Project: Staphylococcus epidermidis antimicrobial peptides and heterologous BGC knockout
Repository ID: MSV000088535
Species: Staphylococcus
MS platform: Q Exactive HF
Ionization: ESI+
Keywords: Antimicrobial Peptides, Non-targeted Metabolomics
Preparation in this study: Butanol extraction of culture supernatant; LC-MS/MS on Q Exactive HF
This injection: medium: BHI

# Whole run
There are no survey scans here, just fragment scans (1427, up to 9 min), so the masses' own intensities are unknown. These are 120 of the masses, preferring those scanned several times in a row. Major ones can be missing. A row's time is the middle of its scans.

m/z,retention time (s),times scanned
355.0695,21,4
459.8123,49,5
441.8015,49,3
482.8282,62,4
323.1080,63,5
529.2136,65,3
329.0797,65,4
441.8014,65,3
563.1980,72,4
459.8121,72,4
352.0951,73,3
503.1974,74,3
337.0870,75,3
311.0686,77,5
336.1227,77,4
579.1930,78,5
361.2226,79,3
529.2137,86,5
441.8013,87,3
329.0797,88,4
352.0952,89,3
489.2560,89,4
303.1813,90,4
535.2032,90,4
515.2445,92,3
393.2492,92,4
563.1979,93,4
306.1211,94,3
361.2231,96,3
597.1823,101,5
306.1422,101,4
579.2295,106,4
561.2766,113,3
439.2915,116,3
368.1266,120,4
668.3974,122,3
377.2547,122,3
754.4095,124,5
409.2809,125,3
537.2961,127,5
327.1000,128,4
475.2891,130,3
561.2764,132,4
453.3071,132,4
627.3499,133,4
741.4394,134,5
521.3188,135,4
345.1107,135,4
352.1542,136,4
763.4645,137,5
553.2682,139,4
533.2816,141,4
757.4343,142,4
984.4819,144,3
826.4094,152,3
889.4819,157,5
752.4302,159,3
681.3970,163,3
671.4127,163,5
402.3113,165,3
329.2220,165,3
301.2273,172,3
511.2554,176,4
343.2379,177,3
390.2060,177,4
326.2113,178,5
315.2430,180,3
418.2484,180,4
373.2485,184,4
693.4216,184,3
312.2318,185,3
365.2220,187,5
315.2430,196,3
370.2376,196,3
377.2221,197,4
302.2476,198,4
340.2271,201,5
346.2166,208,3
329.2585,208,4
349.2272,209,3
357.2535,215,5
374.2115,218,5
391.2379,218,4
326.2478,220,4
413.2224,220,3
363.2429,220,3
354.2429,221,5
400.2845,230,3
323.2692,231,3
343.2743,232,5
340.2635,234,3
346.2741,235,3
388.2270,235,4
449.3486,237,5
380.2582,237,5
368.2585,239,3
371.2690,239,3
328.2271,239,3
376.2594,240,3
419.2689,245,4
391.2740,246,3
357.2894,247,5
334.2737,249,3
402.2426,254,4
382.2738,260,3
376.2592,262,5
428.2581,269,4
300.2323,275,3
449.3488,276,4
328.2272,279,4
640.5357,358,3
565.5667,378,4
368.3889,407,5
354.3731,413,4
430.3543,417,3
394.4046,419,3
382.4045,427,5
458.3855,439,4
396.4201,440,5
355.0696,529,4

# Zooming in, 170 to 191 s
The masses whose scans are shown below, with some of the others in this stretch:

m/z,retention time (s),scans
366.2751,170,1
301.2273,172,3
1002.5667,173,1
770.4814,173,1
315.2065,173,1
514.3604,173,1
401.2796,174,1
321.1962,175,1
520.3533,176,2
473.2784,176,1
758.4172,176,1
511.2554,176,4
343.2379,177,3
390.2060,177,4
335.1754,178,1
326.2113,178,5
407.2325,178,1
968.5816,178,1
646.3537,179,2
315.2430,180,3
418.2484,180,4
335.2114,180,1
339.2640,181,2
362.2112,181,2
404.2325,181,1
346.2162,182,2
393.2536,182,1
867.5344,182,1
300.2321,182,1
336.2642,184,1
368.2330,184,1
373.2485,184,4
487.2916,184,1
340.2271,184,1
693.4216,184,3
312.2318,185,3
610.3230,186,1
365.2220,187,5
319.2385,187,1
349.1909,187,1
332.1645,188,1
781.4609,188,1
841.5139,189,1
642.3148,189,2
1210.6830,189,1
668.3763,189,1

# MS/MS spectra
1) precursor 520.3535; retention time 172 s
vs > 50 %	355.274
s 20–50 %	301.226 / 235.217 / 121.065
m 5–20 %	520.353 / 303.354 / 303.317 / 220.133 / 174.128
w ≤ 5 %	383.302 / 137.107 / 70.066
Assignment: Small ions: 174.128 C12H16N+, 121.065 C8H9O+. Formula: undetermined. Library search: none.

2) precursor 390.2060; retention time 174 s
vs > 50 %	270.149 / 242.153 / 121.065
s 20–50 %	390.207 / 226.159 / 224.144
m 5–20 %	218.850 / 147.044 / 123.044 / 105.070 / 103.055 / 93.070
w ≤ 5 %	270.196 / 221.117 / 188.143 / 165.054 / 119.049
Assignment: Best ion formula, uncertain: C25H28NO3+. This scan alone may not settle the call.
Peak formulas, by exact mass:
390.207 = C25H28NO3+ precursor
270.149 = C17H20NO2+
226.159 = C16H20N+
224.144 = C16H18N+
188.143 = C13H18N+
165.054 = C9H9O3+
147.044 = C9H7O2+
123.044 = C7H7O2+
121.065 = C8H9O+
119.049 = C8H7O+
105.070 = C8H9+
103.055 = C8H7+
93.070 = C7H9+

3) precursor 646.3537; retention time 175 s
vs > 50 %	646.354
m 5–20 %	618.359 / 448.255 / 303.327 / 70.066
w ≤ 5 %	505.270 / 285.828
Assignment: Losses from the precursor: CO to 618.359. Small ions: 70.066 C4H8N+. Formula: undetermined. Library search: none.

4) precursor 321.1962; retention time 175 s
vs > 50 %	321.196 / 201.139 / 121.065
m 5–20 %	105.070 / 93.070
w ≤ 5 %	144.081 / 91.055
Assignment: The ion is C21H25N2O+.
Peak formulas, by exact mass:
321.196 = C21H25N2O+ precursor
201.139 = C13H17N2+
144.081 = C10H10N+
121.065 = C8H9O+
105.070 = C8H9+
93.070 = C7H9+
91.055 = C7H7+

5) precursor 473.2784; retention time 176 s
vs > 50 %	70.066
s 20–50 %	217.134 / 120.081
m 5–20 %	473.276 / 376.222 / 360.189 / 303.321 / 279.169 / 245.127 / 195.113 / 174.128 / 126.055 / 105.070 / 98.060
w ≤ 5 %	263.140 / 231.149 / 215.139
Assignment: Small ions: 174.128 C12H16N+, 126.055 C6H8NO2+, 120.081 C8H10N+, 105.070 C8H9+, 98.060 C5H8NO+, 70.066 C4H8N+. Formula: undetermined. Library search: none.

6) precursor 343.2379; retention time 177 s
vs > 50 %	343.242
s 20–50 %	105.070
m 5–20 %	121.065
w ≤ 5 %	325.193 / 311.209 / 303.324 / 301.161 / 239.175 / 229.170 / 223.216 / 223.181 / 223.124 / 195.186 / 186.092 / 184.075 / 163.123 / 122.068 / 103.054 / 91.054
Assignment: Small ions: 121.065 C8H9O+, 105.070 C8H9+, 103.054 C8H7+, 91.054 C7H7+. Tentative formulas, best first: C21H31N2O2+ 0.42. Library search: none.

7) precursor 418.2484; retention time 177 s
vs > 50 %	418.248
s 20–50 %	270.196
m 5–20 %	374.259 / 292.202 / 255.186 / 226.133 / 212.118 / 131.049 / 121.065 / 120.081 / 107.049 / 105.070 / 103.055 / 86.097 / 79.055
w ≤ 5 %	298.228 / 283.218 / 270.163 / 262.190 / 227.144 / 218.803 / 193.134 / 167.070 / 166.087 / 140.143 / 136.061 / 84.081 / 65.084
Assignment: Losses from the precursor: CO2 to 374.259. Small ions: 140.143 C9H18N+, 121.065 C8H9O+, 120.081 C8H10N+, 107.049 C7H7O+, 105.070 C8H9+, 103.055 C8H7+, 86.097 C5H12N+, 84.081 C5H10N+, 79.055 C6H7+. Formula: undetermined. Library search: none.

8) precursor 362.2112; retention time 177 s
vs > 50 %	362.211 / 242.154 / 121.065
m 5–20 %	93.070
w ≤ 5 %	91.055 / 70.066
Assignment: The ion is C24H28NO2+.
Peak formulas, by exact mass:
362.211 = C24H28NO2+ precursor
242.154 = C16H20NO+
121.065 = C8H9O+
93.070 = C7H9+
91.055 = C7H7+
70.066 = C4H8N+

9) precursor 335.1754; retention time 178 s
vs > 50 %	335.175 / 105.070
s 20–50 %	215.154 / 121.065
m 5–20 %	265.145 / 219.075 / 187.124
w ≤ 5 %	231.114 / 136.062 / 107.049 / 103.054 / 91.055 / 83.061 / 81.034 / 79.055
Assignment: C21H23N2O2+; most likely C21H22N2O2 as [M+H]+. No structure assigned.
Peak formulas, by exact mass:
335.175 = C21H23N2O2+ precursor
231.114 = C13H15N2O2+
215.154 = C14H19N2+
187.124 = C12H15N2+
121.065 = C8H9O+
107.049 = C7H7O+
105.070 = C8H9+
103.054 = C8H7+
91.055 = C7H7+
83.061 = C4H7N2+
81.034 = C5H5O+
79.055 = C6H7+

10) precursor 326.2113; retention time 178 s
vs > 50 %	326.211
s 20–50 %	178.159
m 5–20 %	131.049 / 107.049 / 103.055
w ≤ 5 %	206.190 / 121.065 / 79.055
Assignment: The ion is C21H28NO2+. Class: Phenylpropanoic acids.
Peak formulas, by exact mass:
326.211 = C21H28NO2+ precursor
206.190 = C14H24N+
178.159 = C12H20N+
131.049 = C9H7O+
121.065 = C8H9O+
107.049 = C7H7O+
103.055 = C8H7+
79.055 = C6H7+

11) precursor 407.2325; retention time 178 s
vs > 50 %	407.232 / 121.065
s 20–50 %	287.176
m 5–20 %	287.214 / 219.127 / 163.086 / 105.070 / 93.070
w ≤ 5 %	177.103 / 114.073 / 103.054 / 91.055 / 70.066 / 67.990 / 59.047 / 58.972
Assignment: Small ions: 121.065 C8H9O+, 105.070 C8H9+, 103.054 C8H7+, 93.070 C7H9+, 91.055 C7H7+. Formula: undetermined. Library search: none.

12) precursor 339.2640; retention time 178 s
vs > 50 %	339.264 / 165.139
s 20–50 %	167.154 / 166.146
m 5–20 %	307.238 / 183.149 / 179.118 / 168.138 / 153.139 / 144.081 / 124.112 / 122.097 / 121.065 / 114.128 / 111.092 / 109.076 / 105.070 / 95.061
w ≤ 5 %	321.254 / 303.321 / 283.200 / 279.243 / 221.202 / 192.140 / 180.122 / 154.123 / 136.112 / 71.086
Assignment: Best ion formula, uncertain: C19H35N2O3+.
Peak formulas, by exact mass:
339.264 = C19H35N2O3+ precursor
321.254 = C19H33N2O2+ (H2O lost)
279.243 = C17H31N2O+ (C2H4O2 lost)
221.202 = C14H25N2+
183.149 = C10H19N2O+
179.118 = C10H15N2O+
168.138 = C10H18NO+
167.154 = C10H19N2+
165.139 = C10H17N2+
154.123 = C9H16NO+
153.139 = C9H17N2+
144.081 = C10H10N+
136.112 = C9H14N+
124.112 = C8H14N+
122.097 = C8H12N+
121.065 = C8H9O+
114.128 = C7H16N+
111.092 = C6H11N2+
109.076 = C6H9N2+
105.070 = C8H9+
95.061 = C5H7N2+
71.086 = C5H11+

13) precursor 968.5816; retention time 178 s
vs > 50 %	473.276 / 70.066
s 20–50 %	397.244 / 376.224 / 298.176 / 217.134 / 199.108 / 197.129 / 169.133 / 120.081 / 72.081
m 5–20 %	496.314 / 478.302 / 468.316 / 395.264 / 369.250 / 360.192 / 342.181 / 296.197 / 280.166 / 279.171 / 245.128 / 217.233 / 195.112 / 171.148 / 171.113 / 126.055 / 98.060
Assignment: [M+H]+ of C49H77N9O11; a weak lead is CC(C)CC(NC(=O)C(Cc1ccccc1)NC(=O)C1CCCN1C(=O)C1CCCN1C(=O)C(NC(=O)C(NC(=O)C(NC(=O)C1CCCN1C(=O)C(N)C(C)O)C(C)C)C(C)C)C(C)C)C(=O)O or something close to it. Class: Polypeptides.
Peak formulas, by exact mass:
478.302 = C23H44NO9+
468.316 = C18H42N7O7+
397.244 = C18H37O9+
376.224 = C20H30N3O4+
369.250 = C18H33N4O4+
298.176 = C14H24N3O4+
280.166 = C14H22N3O3+
279.171 = C15H23N2O3+
245.128 = C14H17N2O2+
217.134 = C13H17N2O+
199.108 = C9H15N2O3+
197.129 = C10H17N2O2+
195.112 = C10H15N2O2+
171.113 = C8H15N2O2+
169.133 = C9H17N2O+
126.055 = C6H8NO2+
120.081 = C8H10N+
98.060 = C5H8NO+
72.081 = C4H10N+
70.066 = C4H8N+
Chance of each structure for C49H77N9O11 [M+H]+:
CC(C)CC(NC(=O)C(Cc1ccccc1)NC(=O)C1CCCN1C(=O)C1CCCN1C(=O)C(NC(=O)C(NC(=O)C(NC(=O)C1CCCN1C(=O)C(N)C(C)O)C(C)C)C(C)C)C(C)C)C(=O)O 0.29
not listed 0.71

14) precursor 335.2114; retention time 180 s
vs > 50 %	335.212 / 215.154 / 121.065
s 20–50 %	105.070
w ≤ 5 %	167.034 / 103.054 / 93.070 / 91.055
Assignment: C22H27N2O+; most likely C22H26N2O as [M+H]+. No structure assigned.
Peak formulas, by exact mass:
335.212 = C22H27N2O+ precursor
215.154 = C14H19N2+
121.065 = C8H9O+
105.070 = C8H9+
103.054 = C8H7+
93.070 = C7H9+
91.055 = C7H7+

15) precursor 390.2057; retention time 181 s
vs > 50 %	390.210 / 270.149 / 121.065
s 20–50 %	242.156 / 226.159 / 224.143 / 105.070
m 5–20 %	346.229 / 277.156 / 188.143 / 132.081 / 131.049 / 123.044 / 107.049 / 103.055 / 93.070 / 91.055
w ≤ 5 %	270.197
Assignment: Small ions: 132.081 C9H10N+, 131.049 C9H7O+, 123.044 C7H7O2+, 121.065 C8H9O+, 107.049 C7H7O+, 105.070 C8H9+, 103.055 C8H7+, 93.070 C7H9+, 91.055 C7H7+. Formula: undetermined. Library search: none.

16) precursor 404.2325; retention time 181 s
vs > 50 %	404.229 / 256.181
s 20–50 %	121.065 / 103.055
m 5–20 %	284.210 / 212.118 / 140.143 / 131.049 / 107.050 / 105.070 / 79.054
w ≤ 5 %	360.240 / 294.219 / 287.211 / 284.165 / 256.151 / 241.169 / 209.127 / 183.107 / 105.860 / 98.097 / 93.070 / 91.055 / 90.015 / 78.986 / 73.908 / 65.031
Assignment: Small ions: 121.065 C8H9O+, 107.050 C7H7O+, 105.070 C8H9+, 103.055 C8H7+, 98.097 C6H12N+, 93.070 C7H9+, 79.054 C6H7+. Formula: undetermined. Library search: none.

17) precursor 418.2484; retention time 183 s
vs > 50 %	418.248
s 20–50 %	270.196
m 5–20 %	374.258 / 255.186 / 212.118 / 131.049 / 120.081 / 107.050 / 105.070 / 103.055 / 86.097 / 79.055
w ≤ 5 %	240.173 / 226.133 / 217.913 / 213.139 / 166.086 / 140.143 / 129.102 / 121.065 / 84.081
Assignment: Small ions: 140.143 C9H18N+, 129.102 C6H13N2O+, 121.065 C8H9O+, 120.081 C8H10N+, 107.050 C7H7O+, 105.070 C8H9+, 103.055 C8H7+, 86.097 C5H12N+, 84.081 C5H10N+, 79.055 C6H7+. Formula: undetermined. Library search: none.

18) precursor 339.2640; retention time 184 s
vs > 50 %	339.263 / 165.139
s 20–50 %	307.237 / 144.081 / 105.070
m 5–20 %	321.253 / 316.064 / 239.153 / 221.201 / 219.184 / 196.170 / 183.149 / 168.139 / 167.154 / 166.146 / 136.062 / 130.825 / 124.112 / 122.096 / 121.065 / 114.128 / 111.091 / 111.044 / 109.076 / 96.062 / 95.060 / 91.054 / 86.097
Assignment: Best ion formula, uncertain: C19H35N2O3+.
Peak formulas, by exact mass:
339.263 = C19H35N2O3+ precursor
221.201 = C14H25N2+
196.170 = C12H22NO+
183.149 = C10H19N2O+
168.139 = C10H18NO+
167.154 = C10H19N2+
165.139 = C10H17N2+
144.081 = C10H10N+
124.112 = C8H14N+
122.096 = C8H12N+
121.065 = C8H9O+
114.128 = C7H16N+
111.091 = C6H11N2+
111.044 = C6H7O2+
109.076 = C6H9N2+
105.070 = C8H9+
95.060 = C5H7N2+
91.054 = C7H7+
86.097 = C5H12N+

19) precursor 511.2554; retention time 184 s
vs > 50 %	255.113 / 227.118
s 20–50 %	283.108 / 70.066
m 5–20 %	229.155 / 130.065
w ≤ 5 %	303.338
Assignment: C27H35N4O6+; most likely C27H34N4O6 as [M+H]+. No structure assigned.
Peak formulas, by exact mass:
283.108 = C16H15N2O3+
255.113 = C15H15N2O2+
229.155 = C11H21N2O3+
227.118 = C14H15N2O+
130.065 = C9H8N+
70.066 = C4H8N+

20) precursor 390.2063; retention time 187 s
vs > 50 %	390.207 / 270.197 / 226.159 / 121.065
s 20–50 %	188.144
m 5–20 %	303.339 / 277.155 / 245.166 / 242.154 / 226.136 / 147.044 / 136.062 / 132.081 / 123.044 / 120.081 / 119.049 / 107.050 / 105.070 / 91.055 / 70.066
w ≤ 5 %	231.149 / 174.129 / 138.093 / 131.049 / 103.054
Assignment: Best ion formula, uncertain: C25H28NO3+. This scan alone may not settle the call.
Peak formulas, by exact mass:
390.207 = C25H28NO3+ precursor
242.154 = C16H20NO+
226.159 = C16H20N+
188.144 = C13H18N+
174.129 = C12H16N+
147.044 = C9H7O2+
138.093 = C8H12NO+
132.081 = C9H10N+
131.049 = C9H7O+
123.044 = C7H7O2+
121.065 = C8H9O+
120.081 = C8H10N+
119.049 = C8H7O+
107.050 = C7H7O+
105.070 = C8H9+
103.054 = C8H7+
91.055 = C7H7+
70.066 = C4H8N+

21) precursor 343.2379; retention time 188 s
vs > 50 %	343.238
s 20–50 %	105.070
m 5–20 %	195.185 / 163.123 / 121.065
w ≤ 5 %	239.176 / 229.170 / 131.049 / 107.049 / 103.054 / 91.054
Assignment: C21H31N2O2+; most likely C21H30N2O2 as [M+H]+. No structure assigned.
Peak formulas, by exact mass:
343.238 = C21H31N2O2+ precursor
239.176 = C13H23N2O2+
229.170 = C15H21N2+
195.185 = C12H23N2+
163.123 = C10H15N2+
131.049 = C9H7O+
121.065 = C8H9O+
107.049 = C7H7O+
105.070 = C8H9+
103.054 = C8H7+
91.054 = C7H7+

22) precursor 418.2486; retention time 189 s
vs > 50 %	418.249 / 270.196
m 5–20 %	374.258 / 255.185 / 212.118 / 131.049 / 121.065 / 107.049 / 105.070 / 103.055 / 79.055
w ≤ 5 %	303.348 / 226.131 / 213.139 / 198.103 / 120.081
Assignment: Small ions: 121.065 C8H9O+, 120.081 C8H10N+, 107.049 C7H7O+, 105.070 C8H9+, 103.055 C8H7+, 79.055 C6H7+. Formula: undetermined. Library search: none.

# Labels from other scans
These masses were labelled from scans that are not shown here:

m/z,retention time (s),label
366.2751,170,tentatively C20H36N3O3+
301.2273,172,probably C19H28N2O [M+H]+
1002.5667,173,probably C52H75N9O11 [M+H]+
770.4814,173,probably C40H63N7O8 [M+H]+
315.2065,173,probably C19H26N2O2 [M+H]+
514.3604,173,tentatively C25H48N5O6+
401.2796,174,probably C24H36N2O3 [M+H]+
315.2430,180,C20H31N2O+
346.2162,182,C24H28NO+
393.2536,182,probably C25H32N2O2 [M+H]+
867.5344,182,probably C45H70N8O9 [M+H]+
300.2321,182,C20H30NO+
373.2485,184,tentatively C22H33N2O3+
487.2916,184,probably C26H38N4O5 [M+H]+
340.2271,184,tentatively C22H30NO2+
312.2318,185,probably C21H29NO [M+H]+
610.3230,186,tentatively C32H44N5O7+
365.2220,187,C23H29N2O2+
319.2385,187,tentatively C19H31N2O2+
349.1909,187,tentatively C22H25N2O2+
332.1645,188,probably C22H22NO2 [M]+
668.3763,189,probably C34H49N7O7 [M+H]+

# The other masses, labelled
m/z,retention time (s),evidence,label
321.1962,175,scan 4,C21H25N2O+
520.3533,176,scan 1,unlabelled
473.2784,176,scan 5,unlabelled
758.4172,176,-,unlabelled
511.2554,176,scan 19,probably C27H34N4O6 [M+H]+
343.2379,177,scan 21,probably C21H30N2O2 [M+H]+
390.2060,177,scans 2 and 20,tentatively C25H28NO3+
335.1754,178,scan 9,probably C21H22N2O2 [M+H]+
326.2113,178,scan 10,C21H28NO2+
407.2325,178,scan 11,unlabelled
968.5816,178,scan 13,"tentatively CC(C)CC(NC(=O)C(Cc1ccccc1)NC(=O)C1CCCN1C(=O)C1CCCN1C(=O)C(NC(=O)C(NC(=O)C(NC(=O)C1CCCN1C(=O)C(N)C(C)O)C(C)C)C(C)C)C(C)C)C(=O)O or an isomer, C49H77N9O11 [M+H]+"
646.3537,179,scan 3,unlabelled
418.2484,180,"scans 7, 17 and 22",unlabelled
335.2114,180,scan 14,probably C22H26N2O [M+H]+
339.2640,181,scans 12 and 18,tentatively C19H35N2O3+
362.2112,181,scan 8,C24H28NO2+
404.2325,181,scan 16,unlabelled
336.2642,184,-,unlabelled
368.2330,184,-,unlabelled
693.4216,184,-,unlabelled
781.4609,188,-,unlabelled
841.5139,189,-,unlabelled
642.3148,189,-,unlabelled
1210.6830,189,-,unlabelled